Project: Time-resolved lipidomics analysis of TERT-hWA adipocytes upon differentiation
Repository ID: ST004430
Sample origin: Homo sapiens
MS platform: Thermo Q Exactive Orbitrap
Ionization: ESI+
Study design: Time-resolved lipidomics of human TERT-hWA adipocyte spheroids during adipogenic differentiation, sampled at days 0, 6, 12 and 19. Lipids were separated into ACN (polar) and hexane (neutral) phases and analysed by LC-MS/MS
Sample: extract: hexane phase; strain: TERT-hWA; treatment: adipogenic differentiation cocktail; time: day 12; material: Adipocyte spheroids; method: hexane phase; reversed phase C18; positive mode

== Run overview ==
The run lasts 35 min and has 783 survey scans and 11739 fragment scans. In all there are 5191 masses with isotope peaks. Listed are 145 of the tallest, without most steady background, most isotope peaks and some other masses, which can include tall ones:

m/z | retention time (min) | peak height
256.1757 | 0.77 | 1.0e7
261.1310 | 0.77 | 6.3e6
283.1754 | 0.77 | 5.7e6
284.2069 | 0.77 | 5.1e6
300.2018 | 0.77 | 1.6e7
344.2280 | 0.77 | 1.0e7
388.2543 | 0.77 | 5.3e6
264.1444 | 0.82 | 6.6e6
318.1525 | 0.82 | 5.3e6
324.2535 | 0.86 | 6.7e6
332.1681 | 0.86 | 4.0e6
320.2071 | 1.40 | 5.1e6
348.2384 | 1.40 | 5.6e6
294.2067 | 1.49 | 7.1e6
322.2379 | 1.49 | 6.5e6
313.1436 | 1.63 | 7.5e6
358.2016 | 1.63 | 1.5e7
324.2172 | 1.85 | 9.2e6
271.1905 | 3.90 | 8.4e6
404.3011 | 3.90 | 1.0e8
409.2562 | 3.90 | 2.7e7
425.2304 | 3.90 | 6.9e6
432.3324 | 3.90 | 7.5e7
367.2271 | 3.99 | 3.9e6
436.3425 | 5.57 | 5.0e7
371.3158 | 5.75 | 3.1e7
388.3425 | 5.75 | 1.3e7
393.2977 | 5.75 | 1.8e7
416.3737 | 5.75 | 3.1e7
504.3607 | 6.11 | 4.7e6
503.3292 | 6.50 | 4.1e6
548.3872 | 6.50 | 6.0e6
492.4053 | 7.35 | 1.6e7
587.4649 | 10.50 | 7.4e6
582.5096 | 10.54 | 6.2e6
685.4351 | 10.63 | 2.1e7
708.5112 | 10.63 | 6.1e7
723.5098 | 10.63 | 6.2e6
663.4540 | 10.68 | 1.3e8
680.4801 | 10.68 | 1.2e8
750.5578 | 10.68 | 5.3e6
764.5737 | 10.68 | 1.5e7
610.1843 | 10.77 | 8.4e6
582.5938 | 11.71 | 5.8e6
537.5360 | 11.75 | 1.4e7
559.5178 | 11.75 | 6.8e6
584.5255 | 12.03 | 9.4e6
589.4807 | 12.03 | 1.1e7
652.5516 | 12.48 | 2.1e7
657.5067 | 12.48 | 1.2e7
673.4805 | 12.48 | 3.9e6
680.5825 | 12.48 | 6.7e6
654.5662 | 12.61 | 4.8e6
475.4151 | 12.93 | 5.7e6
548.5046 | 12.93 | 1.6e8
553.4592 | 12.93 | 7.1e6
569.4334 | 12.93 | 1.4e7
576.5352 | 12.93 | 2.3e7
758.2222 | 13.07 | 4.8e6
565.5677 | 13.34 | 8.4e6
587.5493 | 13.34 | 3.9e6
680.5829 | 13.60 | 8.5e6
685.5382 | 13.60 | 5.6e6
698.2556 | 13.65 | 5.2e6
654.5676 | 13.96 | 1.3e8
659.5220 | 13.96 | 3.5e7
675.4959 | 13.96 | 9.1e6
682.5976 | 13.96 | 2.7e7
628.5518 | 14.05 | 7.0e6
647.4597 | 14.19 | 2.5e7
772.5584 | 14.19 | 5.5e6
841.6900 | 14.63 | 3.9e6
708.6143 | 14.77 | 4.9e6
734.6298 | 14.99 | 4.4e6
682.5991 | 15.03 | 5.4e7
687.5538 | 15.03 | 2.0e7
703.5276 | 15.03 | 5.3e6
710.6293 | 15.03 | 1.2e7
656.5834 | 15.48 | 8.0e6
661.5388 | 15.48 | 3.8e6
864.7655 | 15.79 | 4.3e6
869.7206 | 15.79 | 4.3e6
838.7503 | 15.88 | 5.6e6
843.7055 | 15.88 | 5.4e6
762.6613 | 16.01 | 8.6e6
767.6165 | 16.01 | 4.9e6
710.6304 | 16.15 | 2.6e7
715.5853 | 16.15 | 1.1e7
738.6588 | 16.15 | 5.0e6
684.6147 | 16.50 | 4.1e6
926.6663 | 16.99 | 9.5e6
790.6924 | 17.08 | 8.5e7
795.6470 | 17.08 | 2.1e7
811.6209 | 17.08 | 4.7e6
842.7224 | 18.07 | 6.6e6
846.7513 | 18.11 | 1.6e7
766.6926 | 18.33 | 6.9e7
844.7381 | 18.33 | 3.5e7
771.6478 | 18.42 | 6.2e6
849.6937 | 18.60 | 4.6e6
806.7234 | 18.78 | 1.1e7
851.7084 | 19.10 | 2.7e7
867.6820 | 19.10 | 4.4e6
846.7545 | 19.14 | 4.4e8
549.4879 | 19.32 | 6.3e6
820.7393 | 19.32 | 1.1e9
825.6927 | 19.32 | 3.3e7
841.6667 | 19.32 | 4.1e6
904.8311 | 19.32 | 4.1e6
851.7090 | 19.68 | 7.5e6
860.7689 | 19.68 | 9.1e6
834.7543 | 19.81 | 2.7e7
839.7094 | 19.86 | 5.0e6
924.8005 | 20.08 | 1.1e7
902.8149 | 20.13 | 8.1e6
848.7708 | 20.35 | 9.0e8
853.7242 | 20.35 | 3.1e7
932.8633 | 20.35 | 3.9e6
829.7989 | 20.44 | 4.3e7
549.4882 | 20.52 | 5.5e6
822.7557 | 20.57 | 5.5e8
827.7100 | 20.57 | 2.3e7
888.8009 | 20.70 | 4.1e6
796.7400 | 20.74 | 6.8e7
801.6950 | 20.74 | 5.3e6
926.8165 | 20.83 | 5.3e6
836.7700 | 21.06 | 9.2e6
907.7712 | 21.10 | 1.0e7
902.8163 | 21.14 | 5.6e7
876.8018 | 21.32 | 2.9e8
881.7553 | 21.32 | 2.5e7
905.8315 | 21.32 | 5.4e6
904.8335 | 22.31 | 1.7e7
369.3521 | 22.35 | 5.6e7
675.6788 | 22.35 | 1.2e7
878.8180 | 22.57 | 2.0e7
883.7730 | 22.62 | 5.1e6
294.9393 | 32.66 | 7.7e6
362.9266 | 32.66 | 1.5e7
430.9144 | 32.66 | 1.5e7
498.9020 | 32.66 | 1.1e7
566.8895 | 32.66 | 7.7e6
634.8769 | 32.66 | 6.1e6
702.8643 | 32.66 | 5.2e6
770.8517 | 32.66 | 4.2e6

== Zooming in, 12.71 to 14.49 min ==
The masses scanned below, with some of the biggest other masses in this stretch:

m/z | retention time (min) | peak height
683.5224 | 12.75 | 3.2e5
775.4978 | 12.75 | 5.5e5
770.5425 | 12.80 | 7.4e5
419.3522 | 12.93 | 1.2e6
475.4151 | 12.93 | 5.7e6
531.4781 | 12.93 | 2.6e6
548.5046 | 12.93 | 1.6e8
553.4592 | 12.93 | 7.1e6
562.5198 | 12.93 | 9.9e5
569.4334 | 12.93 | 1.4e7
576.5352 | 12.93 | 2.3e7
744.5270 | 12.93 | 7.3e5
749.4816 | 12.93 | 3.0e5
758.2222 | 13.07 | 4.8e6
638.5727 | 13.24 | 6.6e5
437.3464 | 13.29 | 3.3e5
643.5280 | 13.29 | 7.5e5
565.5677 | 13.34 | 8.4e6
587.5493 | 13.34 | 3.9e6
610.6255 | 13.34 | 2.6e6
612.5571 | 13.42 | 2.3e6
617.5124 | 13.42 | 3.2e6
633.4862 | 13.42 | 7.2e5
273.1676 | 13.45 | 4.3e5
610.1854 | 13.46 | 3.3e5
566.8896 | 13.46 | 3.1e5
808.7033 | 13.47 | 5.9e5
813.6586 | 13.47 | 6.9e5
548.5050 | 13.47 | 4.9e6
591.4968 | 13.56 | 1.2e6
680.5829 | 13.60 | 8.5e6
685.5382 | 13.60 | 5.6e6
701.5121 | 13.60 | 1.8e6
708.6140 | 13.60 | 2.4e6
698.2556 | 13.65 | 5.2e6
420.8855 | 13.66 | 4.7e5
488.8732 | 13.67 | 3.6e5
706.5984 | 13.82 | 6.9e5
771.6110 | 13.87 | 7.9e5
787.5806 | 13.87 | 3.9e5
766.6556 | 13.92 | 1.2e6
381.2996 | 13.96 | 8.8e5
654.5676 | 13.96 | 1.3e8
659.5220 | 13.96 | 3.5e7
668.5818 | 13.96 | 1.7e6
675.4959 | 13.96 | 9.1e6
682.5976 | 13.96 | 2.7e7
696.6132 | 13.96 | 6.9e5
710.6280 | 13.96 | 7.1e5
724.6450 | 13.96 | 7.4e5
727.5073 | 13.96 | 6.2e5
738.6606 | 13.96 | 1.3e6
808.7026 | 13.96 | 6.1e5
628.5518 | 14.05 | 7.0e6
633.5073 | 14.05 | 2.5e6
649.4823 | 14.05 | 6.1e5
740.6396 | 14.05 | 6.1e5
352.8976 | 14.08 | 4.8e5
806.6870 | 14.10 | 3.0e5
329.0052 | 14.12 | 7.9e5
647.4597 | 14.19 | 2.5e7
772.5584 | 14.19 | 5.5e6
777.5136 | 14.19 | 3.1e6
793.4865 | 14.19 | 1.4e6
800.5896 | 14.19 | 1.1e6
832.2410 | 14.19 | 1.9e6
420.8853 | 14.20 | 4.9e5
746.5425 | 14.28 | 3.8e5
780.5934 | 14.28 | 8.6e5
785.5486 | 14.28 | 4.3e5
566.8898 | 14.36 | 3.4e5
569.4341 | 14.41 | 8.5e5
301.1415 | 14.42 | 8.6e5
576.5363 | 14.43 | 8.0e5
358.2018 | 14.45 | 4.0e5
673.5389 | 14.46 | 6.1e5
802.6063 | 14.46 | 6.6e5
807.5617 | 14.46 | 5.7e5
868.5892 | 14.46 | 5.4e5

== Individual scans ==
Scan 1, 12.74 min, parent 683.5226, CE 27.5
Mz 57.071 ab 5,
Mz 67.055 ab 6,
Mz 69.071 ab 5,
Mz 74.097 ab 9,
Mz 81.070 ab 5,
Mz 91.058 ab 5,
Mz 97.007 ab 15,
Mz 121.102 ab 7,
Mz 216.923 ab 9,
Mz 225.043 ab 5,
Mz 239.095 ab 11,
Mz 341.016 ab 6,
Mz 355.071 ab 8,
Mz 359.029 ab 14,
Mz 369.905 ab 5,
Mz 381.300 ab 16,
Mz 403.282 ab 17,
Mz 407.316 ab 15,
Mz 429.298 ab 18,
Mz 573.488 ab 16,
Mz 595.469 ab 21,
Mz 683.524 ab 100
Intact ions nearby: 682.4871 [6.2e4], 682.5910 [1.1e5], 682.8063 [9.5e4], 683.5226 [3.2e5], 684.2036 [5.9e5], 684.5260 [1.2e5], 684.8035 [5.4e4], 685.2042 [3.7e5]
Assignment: Composition C41H72NaO6+; not identified further. Another ion of the same compound would help confirm this.

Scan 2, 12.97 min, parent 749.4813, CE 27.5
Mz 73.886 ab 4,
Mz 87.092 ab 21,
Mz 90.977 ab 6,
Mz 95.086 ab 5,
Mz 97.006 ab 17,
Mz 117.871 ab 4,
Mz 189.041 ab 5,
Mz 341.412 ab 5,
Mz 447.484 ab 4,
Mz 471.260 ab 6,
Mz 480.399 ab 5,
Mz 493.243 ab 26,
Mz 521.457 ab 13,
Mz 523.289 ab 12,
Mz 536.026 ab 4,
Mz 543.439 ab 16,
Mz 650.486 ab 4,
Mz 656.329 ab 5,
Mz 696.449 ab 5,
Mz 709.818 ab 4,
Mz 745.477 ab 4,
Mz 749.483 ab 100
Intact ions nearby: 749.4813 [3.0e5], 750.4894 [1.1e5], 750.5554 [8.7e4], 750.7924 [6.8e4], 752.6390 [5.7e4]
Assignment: Fragments with one fitting formula: 95.086 C7H11+, 87.092 C4H11N2+.

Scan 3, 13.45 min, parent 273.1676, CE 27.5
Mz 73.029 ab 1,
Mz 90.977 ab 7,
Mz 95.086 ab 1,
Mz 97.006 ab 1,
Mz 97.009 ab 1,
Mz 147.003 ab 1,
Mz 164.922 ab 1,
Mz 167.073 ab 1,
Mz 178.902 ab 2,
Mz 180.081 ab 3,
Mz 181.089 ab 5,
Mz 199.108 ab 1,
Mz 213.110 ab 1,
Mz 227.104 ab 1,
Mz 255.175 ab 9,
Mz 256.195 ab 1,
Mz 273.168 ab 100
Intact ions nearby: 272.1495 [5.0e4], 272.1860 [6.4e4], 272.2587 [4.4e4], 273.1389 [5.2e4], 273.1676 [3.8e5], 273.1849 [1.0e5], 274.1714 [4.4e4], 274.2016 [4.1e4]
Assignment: Composition C12H26NaO5+; not identified further. Another ion of the same compound would help confirm this.

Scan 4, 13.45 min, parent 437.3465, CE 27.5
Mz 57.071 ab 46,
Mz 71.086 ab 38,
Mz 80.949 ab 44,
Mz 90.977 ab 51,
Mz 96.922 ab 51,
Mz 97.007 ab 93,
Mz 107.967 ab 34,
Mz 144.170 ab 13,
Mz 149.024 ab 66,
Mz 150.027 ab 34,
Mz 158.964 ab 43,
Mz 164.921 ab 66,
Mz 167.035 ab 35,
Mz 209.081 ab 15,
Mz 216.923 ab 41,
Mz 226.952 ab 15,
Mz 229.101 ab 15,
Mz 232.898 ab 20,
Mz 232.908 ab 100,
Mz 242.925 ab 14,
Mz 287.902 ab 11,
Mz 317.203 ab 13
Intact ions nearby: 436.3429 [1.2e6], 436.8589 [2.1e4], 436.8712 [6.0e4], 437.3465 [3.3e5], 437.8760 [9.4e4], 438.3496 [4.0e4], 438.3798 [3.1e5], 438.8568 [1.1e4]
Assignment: Composition C26H46NO4+; not identified further. What was isolated is the M+1 isotope of that ion.

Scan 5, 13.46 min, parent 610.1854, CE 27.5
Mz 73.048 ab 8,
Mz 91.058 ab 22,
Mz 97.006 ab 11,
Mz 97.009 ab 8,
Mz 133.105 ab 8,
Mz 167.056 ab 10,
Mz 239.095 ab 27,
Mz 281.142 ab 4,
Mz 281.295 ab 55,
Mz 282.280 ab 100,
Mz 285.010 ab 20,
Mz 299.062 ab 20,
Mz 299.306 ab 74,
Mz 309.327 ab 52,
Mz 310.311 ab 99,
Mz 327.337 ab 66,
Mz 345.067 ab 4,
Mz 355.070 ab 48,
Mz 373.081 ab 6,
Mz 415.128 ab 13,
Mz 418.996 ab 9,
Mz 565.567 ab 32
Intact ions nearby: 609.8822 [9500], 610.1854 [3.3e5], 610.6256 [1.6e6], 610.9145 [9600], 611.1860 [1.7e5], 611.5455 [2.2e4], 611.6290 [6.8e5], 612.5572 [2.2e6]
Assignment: Likely siloxane background ion. This scan alone may not settle the call. Confidence 0.93. The spectrum may be mixed.

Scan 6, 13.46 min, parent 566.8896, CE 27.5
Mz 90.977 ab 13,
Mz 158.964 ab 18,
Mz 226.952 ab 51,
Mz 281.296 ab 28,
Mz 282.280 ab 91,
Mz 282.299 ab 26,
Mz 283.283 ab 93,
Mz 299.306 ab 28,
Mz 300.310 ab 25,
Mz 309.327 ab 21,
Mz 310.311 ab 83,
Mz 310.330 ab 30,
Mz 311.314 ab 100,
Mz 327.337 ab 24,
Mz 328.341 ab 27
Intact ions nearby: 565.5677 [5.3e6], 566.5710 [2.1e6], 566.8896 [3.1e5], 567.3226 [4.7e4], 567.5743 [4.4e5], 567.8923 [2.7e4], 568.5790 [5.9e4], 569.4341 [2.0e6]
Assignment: Likely salt cluster ion. This scan alone may not settle the call. Confidence 0.80. The spectrum may be mixed.

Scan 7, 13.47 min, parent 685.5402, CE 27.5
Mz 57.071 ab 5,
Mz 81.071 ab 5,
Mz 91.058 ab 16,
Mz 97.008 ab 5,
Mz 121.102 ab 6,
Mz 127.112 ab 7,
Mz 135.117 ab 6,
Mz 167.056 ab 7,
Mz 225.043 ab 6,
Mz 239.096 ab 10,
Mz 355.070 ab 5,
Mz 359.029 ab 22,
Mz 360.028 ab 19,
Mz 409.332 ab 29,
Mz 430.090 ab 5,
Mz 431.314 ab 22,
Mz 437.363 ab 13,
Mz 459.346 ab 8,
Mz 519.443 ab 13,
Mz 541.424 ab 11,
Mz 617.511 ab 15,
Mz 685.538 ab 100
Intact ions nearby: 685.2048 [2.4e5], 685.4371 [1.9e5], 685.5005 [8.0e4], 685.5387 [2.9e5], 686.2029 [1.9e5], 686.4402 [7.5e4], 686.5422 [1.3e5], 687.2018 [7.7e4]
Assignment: C41H74NaO6+; most likely C41H74O6 as [M+Na]+. No structure assigned. Confidence 0.94. Likely class: Glycerolipids. The spectrum may be mixed.
Annotated peaks: 57.071 = C4H9+; 81.071 = C6H9+; 121.102 = C9H13+; 127.112 = C8H15O+; 135.117 = C10H15+; 167.056 = C5H11O6+; 431.314 = C25H44NaO4+; 459.346 = C27H48NaO4+; 541.424 = C33H58NaO4+ (loss of C8H16O2); 685.538 = C41H74NaO6+ (precursor)

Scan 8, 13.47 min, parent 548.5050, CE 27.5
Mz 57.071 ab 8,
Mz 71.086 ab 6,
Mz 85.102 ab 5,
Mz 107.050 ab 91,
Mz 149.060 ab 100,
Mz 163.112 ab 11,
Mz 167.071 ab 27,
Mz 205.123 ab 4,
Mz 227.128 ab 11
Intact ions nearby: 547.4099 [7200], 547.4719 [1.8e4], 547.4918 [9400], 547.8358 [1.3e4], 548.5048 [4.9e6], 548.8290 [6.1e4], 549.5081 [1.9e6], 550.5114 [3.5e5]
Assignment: [M+NH4]+ of C35H62O3; probably Irganox 1076, CCCCCCCCCCCCCCCCCCOC(=O)CCc1cc(C(C)(C)C)c(O)c(C(C)(C)C)c1 or a near isomer. Confidence 0.83. Likely class: Fatty Acyls.
Annotated peaks: 57.071 = C4H9+; 71.086 = C5H11+; 85.102 = C6H13+; 107.050 = C7H7O+; 149.060 = C9H9O2+; 163.112 = C11H15O+; 167.071 = C9H11O3+; 205.123 = C13H17O2+

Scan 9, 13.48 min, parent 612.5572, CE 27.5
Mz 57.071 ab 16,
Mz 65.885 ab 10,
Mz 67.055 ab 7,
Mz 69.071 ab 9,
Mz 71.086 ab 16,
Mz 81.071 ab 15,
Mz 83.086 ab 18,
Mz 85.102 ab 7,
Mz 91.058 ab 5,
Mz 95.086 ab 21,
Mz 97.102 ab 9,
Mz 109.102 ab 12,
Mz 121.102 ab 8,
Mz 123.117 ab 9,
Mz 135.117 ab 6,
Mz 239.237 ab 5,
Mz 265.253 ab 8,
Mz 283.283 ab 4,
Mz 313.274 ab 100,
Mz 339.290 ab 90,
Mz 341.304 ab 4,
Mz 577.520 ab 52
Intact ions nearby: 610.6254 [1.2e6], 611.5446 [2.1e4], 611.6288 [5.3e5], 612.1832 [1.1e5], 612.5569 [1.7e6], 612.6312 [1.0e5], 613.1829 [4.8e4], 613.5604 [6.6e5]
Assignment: Level 3: DG 16:0_18:1 | C37H70O5 | [M+NH4]+.
Annotated peaks: 57.071 = C4H9+; 67.055 = C5H7+; 69.071 = C5H9+; 71.086 = C5H11+; 81.071 = C6H9+; 83.086 = C6H11+; 85.102 = C6H13+; 95.086 = C7H11+; 97.102 = C7H13+; 109.102 = C8H13+; 121.102 = C9H13+; 123.117 = C9H15+; 135.117 = C10H15+; 239.237 = C16H31O+; 265.253 = C18H33O+; 313.274 = C19H37O3+; 339.290 = C21H39O3+; 577.520 = C37H69O4+ (loss of H2O + NH3)

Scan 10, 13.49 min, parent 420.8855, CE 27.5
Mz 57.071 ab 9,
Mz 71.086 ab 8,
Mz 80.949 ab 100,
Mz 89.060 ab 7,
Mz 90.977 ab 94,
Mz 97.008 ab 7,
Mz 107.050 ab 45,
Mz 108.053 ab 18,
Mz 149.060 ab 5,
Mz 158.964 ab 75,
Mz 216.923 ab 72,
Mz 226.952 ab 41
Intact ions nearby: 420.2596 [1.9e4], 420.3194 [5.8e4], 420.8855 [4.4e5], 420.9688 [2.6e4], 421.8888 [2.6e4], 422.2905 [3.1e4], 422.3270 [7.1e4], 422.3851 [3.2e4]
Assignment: Likely inorganic or metal-containing ion. Confidence 0.80.

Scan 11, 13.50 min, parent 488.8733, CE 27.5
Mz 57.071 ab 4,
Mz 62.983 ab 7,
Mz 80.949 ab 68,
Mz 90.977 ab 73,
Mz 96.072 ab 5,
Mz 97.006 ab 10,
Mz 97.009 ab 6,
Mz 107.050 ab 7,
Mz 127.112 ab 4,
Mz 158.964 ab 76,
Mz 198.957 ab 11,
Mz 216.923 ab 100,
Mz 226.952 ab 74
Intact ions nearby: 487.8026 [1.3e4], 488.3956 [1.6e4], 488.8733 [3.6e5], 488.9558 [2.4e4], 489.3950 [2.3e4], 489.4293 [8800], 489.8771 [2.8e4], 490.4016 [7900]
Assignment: Likely inorganic or metal-containing ion. Confidence 0.80.

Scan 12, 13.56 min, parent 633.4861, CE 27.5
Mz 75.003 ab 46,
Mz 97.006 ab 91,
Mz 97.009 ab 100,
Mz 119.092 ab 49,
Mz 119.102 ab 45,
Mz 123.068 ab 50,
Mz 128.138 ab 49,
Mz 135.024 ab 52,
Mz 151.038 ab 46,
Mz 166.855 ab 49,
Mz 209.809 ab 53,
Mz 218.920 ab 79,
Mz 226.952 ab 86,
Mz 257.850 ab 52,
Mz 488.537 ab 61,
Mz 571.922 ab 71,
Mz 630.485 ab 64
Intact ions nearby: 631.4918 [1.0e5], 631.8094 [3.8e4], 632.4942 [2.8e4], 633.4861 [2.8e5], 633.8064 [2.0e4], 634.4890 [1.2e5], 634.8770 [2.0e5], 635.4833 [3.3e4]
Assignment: Elutes with scan 9, and the two masses fit one molecule, C37H70O5, as [M+NH4]+ there and [M+K]+ here. So this ion is probably C37H70KO5+.

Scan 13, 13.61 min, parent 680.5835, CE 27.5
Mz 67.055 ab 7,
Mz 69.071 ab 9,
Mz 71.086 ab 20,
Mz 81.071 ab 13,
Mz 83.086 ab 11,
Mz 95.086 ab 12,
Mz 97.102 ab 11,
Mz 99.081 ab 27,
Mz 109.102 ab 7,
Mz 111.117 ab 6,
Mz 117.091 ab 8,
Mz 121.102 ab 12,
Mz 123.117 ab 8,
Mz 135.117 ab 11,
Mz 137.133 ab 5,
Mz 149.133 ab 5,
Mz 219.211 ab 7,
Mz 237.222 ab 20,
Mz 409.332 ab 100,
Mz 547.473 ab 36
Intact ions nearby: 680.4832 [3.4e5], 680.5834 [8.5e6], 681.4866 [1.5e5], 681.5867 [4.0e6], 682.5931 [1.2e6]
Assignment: Elutes with scan 7, and together they fit one molecule, C41H74O6, as [M+Na]+ there and [M+NH4]+ here. [M+NH4]+ of TG 38:2, C41H74O6 (rule-based lipid annotation).
Annotated peaks: 67.055 = C5H7+; 69.071 = C5H9+; 71.086 = C5H11+; 81.071 = C6H9+; 83.086 = C6H11+; 95.086 = C7H11+; 97.102 = C7H13+; 99.081 = C6H11O+; 109.102 = C8H13+; 111.117 = C8H15+; 117.091 = C6H13O2+; 121.102 = C9H13+; 123.117 = C9H15+; 135.117 = C10H15+; 137.133 = C10H17+; 149.133 = C11H17+; 219.211 = C16H27+; 237.222 = C16H29O+; 409.332 = C25H45O4+; 547.473 = C35H63O4+ (loss of C6H15NO2)

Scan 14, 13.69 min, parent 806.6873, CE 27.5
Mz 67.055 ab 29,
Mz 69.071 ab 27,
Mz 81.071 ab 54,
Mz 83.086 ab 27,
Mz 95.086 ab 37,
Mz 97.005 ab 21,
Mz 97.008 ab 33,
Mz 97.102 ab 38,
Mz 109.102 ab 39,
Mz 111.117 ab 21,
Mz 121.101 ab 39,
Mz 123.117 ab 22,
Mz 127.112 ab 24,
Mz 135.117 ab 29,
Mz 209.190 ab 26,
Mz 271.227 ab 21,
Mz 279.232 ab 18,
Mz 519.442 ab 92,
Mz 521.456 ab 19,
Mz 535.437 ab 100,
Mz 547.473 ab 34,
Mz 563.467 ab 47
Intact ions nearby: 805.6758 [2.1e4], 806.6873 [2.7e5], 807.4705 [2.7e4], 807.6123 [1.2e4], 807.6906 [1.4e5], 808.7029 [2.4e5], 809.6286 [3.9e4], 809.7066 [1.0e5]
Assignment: Ion formula probably C49H92NO7+. Confidence 0.55.
Annotated peaks: 67.055 = C5H7+; 69.071 = C5H9+; 81.071 = C6H9+; 83.086 = C6H11+; 95.086 = C7H11+; 97.102 = C7H13+; 109.102 = C8H13+; 111.117 = C8H15+; 121.101 = C9H13+; 123.117 = C9H15+; 127.112 = C8H15O+; 135.117 = C10H15+; 209.190 = C14H25O+; 271.227 = C16H31O3+; 279.232 = C18H31O2+; 519.442 = C33H59O4+; 521.456 = C33H61O4+; 535.437 = C33H59O5+; 547.473 = C35H63O4+; 563.467 = C35H63O5+

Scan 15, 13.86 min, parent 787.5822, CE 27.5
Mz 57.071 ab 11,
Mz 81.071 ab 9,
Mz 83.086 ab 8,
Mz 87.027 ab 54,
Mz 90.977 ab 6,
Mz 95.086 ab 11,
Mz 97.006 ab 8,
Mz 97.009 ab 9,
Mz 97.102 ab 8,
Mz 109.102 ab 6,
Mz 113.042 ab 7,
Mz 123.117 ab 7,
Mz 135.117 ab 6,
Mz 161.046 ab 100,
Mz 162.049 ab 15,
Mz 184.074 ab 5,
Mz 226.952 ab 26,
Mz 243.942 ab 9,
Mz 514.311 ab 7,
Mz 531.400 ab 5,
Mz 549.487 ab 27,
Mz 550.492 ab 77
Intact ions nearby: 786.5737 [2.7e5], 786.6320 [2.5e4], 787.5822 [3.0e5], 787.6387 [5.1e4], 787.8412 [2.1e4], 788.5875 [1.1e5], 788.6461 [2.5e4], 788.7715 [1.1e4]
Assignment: Ion formula probably C46H84KO7+.
Annotated peaks: 57.071 = C4H9+; 81.071 = C6H9+; 83.086 = C6H11+; 95.086 = C7H11+; 97.006 = C3H6KO+; 97.102 = C7H13+; 109.102 = C8H13+; 123.117 = C9H15+; 135.117 = C10H15+; 161.046 = C6H9O5+; 550.492 = C37H67K+•

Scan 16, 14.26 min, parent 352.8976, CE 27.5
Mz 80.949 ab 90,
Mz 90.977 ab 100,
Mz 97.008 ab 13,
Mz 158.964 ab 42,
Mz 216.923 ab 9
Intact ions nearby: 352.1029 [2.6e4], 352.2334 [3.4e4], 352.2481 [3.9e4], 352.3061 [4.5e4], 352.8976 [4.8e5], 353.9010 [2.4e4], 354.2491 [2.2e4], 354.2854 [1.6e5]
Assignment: Likely inorganic or metal-containing ion. Confidence 0.80.

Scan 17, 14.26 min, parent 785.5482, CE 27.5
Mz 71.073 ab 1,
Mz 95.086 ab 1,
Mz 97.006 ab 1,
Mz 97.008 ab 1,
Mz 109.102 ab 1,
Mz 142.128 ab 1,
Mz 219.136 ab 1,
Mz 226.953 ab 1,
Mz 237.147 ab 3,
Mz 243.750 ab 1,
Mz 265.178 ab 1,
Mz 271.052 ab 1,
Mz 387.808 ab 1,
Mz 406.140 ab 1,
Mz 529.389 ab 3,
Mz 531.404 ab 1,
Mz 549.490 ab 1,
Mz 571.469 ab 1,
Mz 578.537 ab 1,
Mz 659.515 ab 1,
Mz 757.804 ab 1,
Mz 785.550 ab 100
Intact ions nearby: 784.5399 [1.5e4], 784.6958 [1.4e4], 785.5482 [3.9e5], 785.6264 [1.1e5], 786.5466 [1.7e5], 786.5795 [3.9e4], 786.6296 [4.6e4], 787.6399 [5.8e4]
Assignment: Fragments with one fitting formula: 109.102 C8H13+, 95.086 C7H11+.

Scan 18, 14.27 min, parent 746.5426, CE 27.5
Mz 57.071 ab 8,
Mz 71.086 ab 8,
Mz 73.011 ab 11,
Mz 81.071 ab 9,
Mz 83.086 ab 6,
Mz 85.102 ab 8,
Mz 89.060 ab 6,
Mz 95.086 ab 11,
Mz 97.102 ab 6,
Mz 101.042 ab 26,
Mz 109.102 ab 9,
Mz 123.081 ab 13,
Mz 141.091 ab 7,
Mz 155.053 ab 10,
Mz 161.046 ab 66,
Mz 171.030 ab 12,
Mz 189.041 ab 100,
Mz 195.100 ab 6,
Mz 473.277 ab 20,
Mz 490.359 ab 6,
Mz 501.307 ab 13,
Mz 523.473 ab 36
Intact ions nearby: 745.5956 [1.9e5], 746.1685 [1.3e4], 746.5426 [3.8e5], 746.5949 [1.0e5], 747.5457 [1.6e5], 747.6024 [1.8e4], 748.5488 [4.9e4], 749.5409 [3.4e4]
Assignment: Tentative formulas, best first: C41H80NO6S2+, score 0.09. Fragments with one fitting formula: 171.030 C7H7O5+, 109.102 C8H13+, 97.102 C7H13+, 95.086 C7H11+, 89.060 C4H9O2+, 85.102 C6H13+, 83.086 C6H11+, 81.071 C6H9+, 71.086 C5H11+, 57.071 C4H9+.

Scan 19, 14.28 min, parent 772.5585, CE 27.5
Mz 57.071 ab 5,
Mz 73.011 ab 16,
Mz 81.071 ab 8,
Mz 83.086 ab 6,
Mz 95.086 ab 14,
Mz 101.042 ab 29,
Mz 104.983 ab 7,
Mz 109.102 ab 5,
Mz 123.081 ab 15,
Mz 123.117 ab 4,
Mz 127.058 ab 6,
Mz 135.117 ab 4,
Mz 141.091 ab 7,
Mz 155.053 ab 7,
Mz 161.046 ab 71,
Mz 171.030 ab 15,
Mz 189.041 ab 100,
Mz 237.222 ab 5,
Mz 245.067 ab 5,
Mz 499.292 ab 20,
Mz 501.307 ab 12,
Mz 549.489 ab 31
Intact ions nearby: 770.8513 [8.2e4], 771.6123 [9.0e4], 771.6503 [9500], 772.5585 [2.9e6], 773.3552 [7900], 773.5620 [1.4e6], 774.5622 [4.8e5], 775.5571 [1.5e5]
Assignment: Fragments with one fitting formula: 171.030 C7H7O5+, 95.086 C7H11+, 83.086 C6H11+, 81.071 C6H9+.

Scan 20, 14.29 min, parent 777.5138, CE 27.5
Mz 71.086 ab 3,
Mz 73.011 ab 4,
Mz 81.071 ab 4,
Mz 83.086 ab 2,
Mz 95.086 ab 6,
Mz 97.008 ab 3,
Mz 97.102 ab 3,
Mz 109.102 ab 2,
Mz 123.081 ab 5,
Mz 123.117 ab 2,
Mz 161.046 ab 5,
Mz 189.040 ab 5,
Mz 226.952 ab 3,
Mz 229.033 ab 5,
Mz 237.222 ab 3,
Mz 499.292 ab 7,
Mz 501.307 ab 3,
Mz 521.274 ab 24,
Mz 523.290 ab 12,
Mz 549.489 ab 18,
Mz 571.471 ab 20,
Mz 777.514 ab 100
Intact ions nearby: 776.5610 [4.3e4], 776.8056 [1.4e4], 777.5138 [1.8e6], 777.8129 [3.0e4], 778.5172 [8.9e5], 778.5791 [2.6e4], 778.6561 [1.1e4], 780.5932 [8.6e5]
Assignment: Fragments with one fitting formula: 123.117 C9H15+, 109.102 C8H13+, 97.102 C7H13+, 95.086 C7H11+, 83.086 C6H11+, 81.071 C6H9+, 71.086 C5H11+.

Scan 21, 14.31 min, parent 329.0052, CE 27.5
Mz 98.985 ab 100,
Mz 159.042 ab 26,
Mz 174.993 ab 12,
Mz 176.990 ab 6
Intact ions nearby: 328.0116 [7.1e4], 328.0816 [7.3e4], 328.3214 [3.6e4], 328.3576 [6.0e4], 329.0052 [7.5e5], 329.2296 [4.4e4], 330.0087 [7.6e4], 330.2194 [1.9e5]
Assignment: Ion formula probably C9H19Cl3O4P+. What was isolated is the M+2 isotope of that ion.

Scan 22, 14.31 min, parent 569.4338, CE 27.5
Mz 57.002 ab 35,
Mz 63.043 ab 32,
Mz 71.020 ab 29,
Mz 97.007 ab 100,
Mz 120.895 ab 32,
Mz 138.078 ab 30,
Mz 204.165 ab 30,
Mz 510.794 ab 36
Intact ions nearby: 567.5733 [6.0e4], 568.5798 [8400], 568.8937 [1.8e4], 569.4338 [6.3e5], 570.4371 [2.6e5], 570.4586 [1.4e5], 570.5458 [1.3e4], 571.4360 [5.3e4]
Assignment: Composition C35H62KO3+; not identified further. Another ion of the same compound would help confirm this. Some main peaks are unassigned, so the spectrum may be mixed.

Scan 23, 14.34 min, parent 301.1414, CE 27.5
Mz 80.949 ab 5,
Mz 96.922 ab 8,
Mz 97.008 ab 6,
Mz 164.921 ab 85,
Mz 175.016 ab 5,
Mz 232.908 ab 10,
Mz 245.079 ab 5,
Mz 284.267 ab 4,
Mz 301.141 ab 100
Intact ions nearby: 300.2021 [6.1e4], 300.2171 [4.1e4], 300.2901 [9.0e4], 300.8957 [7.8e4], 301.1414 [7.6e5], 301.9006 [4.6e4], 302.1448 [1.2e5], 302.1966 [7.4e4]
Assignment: Composition C16H22NaO4+; not identified further. Another ion of the same compound would help confirm this.

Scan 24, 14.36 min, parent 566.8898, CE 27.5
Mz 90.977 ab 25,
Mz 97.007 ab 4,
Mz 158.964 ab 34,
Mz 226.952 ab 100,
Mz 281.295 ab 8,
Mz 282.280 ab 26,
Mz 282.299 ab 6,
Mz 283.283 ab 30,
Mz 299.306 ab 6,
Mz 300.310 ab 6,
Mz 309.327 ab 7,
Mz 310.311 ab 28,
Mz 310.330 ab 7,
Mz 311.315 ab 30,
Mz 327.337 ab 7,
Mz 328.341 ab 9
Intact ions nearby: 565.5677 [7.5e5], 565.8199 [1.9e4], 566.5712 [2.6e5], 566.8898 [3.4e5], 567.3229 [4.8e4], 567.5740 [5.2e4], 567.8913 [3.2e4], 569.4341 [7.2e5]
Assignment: Likely salt cluster ion. Confidence 0.82.

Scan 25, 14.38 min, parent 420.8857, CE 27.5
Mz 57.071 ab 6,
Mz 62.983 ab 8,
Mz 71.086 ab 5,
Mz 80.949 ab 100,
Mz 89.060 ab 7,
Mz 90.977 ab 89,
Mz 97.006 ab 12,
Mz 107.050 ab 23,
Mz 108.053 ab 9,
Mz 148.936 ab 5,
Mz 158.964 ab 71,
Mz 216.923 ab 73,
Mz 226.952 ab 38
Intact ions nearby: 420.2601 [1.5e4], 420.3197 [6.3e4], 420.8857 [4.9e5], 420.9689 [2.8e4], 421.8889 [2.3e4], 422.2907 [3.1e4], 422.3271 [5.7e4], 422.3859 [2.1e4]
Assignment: Likely inorganic or metal-containing ion. Confidence 0.80.

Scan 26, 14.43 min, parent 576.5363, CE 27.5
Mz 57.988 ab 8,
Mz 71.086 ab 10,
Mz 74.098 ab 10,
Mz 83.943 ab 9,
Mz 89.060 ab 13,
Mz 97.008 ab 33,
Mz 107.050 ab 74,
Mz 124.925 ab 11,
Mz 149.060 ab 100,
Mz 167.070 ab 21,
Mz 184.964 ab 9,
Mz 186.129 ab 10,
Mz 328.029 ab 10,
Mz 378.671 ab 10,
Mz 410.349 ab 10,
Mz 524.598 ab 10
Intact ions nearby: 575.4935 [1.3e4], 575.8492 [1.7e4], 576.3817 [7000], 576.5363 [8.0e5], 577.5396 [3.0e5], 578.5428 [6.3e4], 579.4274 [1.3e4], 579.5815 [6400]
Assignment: Probably Cer 37:3;O2, C37H69NO3, as [M+H]+. This scan alone may not settle the call. Confidence 0.72.
Annotated peaks: 71.086 = C5H11+; 107.050 = C7H7O+; 149.060 = C9H9O2+; 167.070 = C9H11O3+; 186.129 = C13H16N+

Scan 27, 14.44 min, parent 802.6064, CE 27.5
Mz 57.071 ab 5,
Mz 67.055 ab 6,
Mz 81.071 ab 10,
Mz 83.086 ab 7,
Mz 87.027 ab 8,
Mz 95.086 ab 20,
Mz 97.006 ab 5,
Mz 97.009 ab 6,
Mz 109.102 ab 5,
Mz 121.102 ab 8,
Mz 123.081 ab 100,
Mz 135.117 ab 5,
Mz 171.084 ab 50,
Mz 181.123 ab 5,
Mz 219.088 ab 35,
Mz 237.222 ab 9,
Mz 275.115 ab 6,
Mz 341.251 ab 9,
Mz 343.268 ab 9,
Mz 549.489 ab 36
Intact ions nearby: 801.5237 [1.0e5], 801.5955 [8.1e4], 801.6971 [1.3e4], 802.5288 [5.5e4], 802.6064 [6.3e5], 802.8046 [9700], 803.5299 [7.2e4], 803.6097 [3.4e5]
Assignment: Fragments with one fitting formula: 135.117 C10H15+, 123.081 C8H11O+, 121.102 C9H13+, 95.086 C7H11+, 83.086 C6H11+, 81.071 C6H9+, 67.055 C5H7+, 57.071 C4H9+.

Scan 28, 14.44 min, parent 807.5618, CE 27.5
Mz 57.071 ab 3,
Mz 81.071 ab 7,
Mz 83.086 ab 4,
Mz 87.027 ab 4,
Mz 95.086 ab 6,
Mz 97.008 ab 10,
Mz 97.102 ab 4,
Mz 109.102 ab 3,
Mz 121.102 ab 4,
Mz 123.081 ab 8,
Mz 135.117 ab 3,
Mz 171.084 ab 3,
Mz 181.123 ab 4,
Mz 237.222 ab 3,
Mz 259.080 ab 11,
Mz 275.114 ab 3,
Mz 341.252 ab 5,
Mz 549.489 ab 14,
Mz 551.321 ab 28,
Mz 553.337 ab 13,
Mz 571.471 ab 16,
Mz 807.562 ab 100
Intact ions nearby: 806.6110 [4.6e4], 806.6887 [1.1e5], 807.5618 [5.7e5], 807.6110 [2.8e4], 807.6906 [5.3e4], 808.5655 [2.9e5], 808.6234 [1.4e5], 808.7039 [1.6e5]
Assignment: Fragments with one fitting formula: 135.117 C10H15+, 121.102 C9H13+, 109.102 C8H13+, 97.102 C7H13+, 95.086 C7H11+, 83.086 C6H11+, 81.071 C6H9+, 57.071 C4H9+.

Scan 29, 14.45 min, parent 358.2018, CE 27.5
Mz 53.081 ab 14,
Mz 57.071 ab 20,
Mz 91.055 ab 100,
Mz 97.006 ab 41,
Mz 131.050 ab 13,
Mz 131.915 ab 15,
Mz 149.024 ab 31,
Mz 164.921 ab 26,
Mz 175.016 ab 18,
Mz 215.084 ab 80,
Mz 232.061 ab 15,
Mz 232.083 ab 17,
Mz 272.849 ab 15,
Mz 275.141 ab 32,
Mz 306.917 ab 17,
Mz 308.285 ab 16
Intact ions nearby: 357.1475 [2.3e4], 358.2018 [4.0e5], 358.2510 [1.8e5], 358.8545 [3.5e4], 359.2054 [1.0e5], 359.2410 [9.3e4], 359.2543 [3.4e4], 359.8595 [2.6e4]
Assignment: Ion formula probably C21H28NO4+. This scan alone may not settle the call. Some main peaks are unassigned, so the spectrum may be mixed.

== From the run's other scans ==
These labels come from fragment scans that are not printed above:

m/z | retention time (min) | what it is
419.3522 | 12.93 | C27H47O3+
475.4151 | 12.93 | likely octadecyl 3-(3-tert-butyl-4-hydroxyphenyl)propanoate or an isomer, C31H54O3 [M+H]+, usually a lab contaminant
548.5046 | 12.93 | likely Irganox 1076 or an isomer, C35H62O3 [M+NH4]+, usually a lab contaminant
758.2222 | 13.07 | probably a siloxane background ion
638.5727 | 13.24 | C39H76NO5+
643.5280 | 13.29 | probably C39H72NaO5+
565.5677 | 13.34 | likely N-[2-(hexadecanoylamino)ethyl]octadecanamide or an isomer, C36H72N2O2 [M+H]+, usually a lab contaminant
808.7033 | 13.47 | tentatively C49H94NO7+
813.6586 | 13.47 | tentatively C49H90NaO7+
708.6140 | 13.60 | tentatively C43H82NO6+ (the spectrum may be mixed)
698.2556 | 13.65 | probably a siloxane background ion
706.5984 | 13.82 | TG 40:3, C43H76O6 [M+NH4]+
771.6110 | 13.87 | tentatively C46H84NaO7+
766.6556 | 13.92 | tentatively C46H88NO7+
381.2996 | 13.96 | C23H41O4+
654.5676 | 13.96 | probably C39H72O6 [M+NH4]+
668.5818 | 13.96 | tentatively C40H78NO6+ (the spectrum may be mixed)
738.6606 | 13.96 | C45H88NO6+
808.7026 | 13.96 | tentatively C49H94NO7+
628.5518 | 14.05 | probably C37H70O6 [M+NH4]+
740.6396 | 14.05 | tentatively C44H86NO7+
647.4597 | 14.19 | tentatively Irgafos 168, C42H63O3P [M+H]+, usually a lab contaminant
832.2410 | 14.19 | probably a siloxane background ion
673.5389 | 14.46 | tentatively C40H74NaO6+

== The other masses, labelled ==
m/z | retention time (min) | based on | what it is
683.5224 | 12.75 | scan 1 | probably C41H72NaO6+
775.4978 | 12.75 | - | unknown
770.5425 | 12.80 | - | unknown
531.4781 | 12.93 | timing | probably [M+H]+ of the molecule that gives 548.5046 (likely Irganox 1076 or an isomer), usually a lab contaminant
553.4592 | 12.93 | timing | probably [M+Na]+ of the molecule that gives 548.5046 (likely Irganox 1076 or an isomer), usually a lab contaminant
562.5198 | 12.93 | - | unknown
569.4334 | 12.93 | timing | probably [M+K]+ of the molecule that gives 548.5046 (likely Irganox 1076 or an isomer), usually a lab contaminant
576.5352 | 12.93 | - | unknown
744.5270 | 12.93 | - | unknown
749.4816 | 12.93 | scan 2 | unknown
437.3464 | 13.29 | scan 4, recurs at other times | perhaps an isotope peak of C26H46NO4+ (perhaps background, or a peak's tail)
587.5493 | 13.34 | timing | probably [M+Na]+ of the molecule that gives 565.5677 (likely N-[2-(hexadecanoylamino)ethyl]octadecanamide or an isomer), usually a lab contaminant
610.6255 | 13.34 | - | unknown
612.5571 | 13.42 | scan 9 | DG 16:0_18:1, C37H70O5 [M+NH4]+
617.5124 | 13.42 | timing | probably [M+Na]+ of the molecule that gives 612.5571 (DG 16:0_18:1)
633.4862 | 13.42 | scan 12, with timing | probably [M+K]+ of the molecule that gives 612.5571 (DG 16:0_18:1)
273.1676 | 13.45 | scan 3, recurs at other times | probably C12H26NaO5+ (perhaps background, or a peak's tail)
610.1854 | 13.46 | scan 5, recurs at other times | probably a siloxane background ion (perhaps background, or a peak's tail)
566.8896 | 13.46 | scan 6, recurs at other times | probably a salt cluster ion (perhaps background, or a peak's tail)
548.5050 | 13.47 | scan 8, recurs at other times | likely Irganox 1076 or an isomer, C35H62O3 [M+NH4]+, usually a lab contaminant (perhaps background, or a peak's tail)
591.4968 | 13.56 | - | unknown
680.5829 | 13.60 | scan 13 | TG 38:2, C41H74O6 [M+NH4]+
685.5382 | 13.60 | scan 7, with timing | probably [M+Na]+ of the molecule that gives 680.5829 (TG 38:2)
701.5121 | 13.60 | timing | probably [M+K]+ of the molecule that gives 680.5829 (TG 38:2)
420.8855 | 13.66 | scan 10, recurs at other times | probably an inorganic or metal-containing ion (perhaps background, or a peak's tail)
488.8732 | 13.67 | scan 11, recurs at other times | probably an inorganic or metal-containing ion (perhaps background, or a peak's tail)
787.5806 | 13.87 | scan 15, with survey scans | probably an isotope peak of 786.5735, and not the ion that its scan alone suggests
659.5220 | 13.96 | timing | probably [M+Na]+ of the molecule that gives 654.5676 (C39H72O6)
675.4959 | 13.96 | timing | probably [M+K]+ of the molecule that gives 654.5676 (C39H72O6)
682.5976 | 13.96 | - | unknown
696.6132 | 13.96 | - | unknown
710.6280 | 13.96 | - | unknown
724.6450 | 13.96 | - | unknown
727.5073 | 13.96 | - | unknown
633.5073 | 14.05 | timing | probably [M+Na]+ of the molecule that gives 628.5518 (C37H70O6)
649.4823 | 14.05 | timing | probably [M+K]+ of the molecule that gives 628.5518 (C37H70O6)
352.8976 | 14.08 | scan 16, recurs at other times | probably an inorganic or metal-containing ion (perhaps background, or a peak's tail)
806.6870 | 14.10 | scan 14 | tentatively C49H92NO7+
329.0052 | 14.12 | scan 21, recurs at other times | perhaps an isotope peak of C9H19Cl3O4P+ (perhaps background, or a peak's tail)
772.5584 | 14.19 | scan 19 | unknown
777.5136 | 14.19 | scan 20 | unknown
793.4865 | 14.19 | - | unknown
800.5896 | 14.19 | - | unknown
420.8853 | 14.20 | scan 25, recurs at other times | probably an inorganic or metal-containing ion (perhaps background, or a peak's tail)
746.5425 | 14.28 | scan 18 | unknown
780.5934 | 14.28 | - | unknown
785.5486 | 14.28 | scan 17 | unknown
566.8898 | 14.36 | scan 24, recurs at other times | probably a salt cluster ion (perhaps background, or a peak's tail)
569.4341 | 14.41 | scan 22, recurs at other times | probably C35H62KO3+ (the spectrum may be mixed) (perhaps background, or a peak's tail)
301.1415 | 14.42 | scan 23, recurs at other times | probably C16H22NaO4+ (perhaps background, or a peak's tail)
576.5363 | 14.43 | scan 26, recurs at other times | likely Cer 37:3;O2, C37H69NO3 [M+H]+ (perhaps background, or a peak's tail)
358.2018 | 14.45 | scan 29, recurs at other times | tentatively C21H28NO4+ (the spectrum may be mixed) (perhaps background, or a peak's tail)
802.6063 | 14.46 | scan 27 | unknown
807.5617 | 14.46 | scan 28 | unknown
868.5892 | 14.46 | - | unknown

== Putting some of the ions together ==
- At 12.93 min, 4 masses probably come from one molecule, likely Irganox 1076 or an isomer (C35H62O3), usually a lab contaminant: 548.5046 [M+NH4]+, 531.4781 [M+H]+, 553.4592 [M+Na]+ and 569.4334 [M+K]+.
- At 13.34 min, 2 masses probably come from one molecule, likely N-[2-(hexadecanoylamino)ethyl]octadecanamide or an isomer (C36H72N2O2), usually a lab contaminant: 565.5677 [M+H]+ and 587.5493 [M+Na]+.
- At 13.42 min, 3 masses probably come from one molecule, DG 16:0_18:1 (C37H70O5): 612.5571 [M+NH4]+, 617.5124 [M+Na]+ and 633.4862 [M+K]+.
- At 13.60 min, 3 masses probably come from one molecule, TG 38:2 (C41H74O6): 680.5829 [M+NH4]+, 685.5382 [M+Na]+ and 701.5121 [M+K]+.
- At 13.96 min, 3 masses probably come from one molecule, C39H72O6: 654.5676 [M+NH4]+, 659.5220 [M+Na]+ and 675.4959 [M+K]+.
- At 14.05 min, 3 masses probably come from one molecule, C37H70O6: 628.5518 [M+NH4]+, 633.5073 [M+Na]+ and 649.4823 [M+K]+.